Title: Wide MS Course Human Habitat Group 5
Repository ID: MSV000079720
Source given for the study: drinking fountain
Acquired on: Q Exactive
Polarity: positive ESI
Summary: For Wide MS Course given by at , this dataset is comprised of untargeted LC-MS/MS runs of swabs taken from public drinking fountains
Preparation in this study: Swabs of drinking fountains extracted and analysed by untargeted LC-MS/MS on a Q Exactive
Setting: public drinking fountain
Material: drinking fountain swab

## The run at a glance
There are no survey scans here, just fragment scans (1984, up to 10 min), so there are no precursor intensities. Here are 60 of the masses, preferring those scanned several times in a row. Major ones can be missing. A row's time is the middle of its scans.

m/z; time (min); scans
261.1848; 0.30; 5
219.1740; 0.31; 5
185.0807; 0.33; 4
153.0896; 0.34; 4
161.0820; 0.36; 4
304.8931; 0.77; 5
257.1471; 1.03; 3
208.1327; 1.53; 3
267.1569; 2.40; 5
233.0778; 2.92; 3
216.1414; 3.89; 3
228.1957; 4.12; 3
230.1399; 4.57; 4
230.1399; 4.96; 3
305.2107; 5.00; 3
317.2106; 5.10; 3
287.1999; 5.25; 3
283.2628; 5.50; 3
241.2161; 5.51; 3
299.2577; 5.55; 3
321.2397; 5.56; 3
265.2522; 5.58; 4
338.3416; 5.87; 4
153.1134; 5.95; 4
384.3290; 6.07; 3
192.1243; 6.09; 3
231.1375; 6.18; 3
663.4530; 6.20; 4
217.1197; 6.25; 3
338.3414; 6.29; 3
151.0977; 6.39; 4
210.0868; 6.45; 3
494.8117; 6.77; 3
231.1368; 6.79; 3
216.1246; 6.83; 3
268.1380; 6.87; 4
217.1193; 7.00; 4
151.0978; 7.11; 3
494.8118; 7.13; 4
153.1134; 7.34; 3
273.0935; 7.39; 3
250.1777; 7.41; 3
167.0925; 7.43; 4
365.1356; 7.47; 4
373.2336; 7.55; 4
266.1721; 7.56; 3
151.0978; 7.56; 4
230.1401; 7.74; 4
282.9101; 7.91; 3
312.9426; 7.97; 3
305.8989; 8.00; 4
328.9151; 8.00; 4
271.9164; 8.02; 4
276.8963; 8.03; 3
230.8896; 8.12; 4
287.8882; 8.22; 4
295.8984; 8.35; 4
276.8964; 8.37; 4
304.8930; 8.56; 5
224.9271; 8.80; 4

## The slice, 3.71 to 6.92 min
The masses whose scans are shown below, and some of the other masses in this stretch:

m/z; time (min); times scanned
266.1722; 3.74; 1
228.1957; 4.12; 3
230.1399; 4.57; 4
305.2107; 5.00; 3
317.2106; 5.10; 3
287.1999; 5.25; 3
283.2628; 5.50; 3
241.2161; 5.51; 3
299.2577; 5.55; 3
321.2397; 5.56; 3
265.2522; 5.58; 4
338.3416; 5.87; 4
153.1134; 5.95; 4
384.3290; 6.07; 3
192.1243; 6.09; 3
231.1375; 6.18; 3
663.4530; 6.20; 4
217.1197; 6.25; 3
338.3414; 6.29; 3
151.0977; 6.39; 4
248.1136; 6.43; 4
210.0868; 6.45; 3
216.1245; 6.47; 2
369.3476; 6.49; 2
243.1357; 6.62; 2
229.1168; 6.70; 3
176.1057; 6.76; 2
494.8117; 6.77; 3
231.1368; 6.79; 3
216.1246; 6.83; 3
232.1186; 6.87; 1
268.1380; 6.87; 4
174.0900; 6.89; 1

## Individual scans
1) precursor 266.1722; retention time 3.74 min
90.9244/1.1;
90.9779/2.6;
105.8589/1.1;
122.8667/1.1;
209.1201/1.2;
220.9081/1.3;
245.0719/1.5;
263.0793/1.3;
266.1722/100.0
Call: Composition C13H25NNaO3+; not identified further. This ion alone may not settle the call.

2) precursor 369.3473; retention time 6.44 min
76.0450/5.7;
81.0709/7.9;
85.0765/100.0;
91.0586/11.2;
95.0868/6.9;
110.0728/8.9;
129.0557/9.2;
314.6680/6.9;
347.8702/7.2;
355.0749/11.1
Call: Ion C22H45N2O2+, likely [M+H]+ of C22H44N2O2; structure open. (p = 0.76).
Fragment ions: 81.0709 = C6H9+; 85.0765 = C4H9N2+; 95.0868 = C7H11+
Chance of each structure for C22H44N2O2 [M+H]+: 0.12 CCCCCCCCCCCCCCCCCC(=O)NCCCC(N)=O (in silico); 0.88 something else

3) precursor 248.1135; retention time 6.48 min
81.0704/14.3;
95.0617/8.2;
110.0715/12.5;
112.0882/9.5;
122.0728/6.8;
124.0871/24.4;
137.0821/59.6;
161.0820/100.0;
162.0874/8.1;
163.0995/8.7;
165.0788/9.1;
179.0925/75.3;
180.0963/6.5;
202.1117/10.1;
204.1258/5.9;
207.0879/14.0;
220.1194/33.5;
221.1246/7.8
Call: Precursor loses CO to 220.1194. Low-mass fragments fit 124.0871 C6H10N3+, 110.0715 C5H8N3+, 81.0704 C6H9+.

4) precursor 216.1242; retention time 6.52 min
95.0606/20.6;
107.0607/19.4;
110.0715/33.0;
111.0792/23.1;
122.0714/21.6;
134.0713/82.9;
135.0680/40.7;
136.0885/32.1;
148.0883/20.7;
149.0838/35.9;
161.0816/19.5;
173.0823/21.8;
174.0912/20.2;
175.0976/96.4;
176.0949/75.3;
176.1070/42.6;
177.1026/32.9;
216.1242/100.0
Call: Ion formula probably C11H14N5+. This spectrum alone may not be enough to confirm it. (p = 0.80).
Fragment ions: 95.0606 = C5H7N2+; 107.0607 = C6H7N2+; 110.0715 = C5H8N3+; 122.0714 = C6H8N3+ loss of C5H6N2; 134.0713 = C7H8N3+ loss of C4H6N2; 135.0680 = C6H7N4+ loss of C5H7N; 136.0885 = C7H10N3+ loss of C4H4N2; 148.0883 = C8H10N3+ loss of C3H4N2; 173.0823 = C9H9N4+ loss of C2H5N; 174.0912 = C9H10N4+•; 175.0976 = C9H11N4+ loss of C2H3N; 176.1070 = C9H12N4+•; 177.1026 = C8H11N5+•; 216.1242 = C11H14N5+ (precursor)

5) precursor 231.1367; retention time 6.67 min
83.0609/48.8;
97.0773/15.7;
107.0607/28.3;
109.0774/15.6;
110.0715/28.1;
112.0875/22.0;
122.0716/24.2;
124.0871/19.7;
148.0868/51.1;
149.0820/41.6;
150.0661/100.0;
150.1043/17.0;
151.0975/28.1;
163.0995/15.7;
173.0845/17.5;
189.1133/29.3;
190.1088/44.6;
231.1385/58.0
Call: Low-mass fragments fit 151.0975 C6H15O4+, 124.0871 C6H10N3+, 122.0716 C6H8N3+, 112.0875 C5H10N3+, 110.0715 C5H8N3+, 83.0609 C4H7N2+. Often a marker: 110.0715 (histidine immonium); isomers are possible.

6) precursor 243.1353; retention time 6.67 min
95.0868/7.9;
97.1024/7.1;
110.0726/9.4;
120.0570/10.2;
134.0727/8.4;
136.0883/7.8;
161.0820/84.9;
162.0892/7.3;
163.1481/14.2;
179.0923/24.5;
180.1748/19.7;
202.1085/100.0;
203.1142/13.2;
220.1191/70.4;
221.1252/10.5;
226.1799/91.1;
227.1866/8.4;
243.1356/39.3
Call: Composition C12H15N6+; not identified further. This ion alone may not settle the call. Much of the strong signal is not assigned to this ion.

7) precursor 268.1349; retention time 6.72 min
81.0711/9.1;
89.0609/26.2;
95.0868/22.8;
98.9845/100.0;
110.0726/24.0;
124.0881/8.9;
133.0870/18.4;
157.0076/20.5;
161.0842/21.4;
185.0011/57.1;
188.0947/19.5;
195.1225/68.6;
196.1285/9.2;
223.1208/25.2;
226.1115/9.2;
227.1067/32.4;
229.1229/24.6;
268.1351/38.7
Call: Low-mass fragments fit 133.0870 C6H13O3+. Often a marker: 133.0870 (polyethylene glycol unit); isomers are possible.

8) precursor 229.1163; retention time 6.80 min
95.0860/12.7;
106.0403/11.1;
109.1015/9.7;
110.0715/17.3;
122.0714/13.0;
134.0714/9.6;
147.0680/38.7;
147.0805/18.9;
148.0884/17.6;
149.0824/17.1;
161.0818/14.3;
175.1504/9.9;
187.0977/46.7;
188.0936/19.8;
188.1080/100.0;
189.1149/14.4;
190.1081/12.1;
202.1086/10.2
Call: Low-mass fragments fit 161.0818 C7H13O4+, 149.0824 C7H9N4+, 134.0714 C7H8N3+, 122.0714 C6H8N3+, 110.0715 C5H8N3+, 106.0403 C5H4N3+. Often a marker: 110.0715 (histidine immonium); isomers are possible.

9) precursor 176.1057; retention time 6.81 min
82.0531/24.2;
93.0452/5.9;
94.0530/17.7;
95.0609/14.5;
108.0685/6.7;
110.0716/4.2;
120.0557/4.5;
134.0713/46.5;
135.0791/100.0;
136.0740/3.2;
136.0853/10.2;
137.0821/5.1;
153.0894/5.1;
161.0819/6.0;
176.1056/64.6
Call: Low-mass fragments fit 134.0713 C7H8N3+.

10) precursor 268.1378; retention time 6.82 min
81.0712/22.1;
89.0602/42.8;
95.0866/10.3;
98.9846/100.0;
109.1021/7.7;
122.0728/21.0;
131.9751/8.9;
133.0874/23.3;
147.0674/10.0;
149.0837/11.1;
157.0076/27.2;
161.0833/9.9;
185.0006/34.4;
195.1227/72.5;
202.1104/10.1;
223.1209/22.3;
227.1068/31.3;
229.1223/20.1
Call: Low-mass fragments fit 109.1021 C8H13+, 89.0602 C4H9O2+. Often a marker: 89.0602 (polyethylene glycol unit); isomers are possible.

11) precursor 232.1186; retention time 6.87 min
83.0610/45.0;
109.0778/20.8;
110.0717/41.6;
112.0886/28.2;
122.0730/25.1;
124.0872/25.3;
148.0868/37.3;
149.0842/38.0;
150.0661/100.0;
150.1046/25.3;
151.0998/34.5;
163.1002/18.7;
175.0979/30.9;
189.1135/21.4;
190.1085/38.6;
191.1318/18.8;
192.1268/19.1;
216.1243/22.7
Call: Ion formula probably C11H14N5O+. This spectrum alone may not be enough to confirm it. (p = 0.69).
Fragment ions: 83.0610 = C4H7N2+; 110.0717 = C5H8N3+; 122.0730 = C8H10O+•; 124.0872 = C6H10N3+; 148.0868 = C8H10N3+ loss of C3H4N2O; 149.0842 = C9H11NO+•; 150.0661 = C7H8N3O+ loss of C4H6N2; 151.0998 = C9H13NO+•; 175.0979 = C9H11N4+ loss of C2H3NO; 189.1135 = C10H13N4+ loss of HNCO; 190.1085 = C9H12N5+ loss of C2H2O

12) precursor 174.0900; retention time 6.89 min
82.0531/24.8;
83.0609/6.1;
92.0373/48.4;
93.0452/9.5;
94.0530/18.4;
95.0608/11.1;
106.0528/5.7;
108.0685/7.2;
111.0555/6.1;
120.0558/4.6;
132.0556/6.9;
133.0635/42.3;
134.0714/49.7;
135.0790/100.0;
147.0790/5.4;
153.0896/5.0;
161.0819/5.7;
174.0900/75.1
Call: Low-mass fragments fit 134.0714 C7H8N3+, 132.0556 C7H6N3+, 95.0608 C5H7N2+.

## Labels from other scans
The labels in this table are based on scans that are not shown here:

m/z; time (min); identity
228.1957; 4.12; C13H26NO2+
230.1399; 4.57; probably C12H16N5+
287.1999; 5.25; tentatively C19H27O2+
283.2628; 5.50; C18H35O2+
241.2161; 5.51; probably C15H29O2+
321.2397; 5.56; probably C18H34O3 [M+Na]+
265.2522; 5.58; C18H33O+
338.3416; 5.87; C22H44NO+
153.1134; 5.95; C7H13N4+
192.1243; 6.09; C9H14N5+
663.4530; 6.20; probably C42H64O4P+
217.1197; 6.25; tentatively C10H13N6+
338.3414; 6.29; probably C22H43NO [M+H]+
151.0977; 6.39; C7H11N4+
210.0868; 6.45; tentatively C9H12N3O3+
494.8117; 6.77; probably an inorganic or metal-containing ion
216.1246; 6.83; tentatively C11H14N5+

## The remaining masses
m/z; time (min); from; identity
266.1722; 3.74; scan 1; probably C13H25NNaO3+
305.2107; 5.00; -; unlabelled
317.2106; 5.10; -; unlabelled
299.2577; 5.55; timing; probably [M+H]+ of the molecule that gives 321.2397 (C18H34O3)
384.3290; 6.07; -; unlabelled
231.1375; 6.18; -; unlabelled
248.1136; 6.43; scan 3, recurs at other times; unlabelled (perhaps background, or a peak's tail)
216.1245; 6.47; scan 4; tentatively C11H14N5+
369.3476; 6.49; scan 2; probably C22H44N2O2 [M+H]+
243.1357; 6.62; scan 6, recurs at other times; probably C12H15N6+ (the spectrum may be mixed) (perhaps background, or a peak's tail)
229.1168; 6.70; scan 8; unlabelled
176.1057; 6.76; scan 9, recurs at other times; unlabelled (perhaps background, or a peak's tail)
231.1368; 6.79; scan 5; unlabelled
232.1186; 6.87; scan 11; tentatively C11H14N5O+
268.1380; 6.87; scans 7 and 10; unlabelled
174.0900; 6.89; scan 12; unlabelled

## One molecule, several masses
- At 5.56 min, 2 masses probably come from one molecule, C18H34O3: 321.2397 [M+Na]+ and 299.2577 [M+H]+.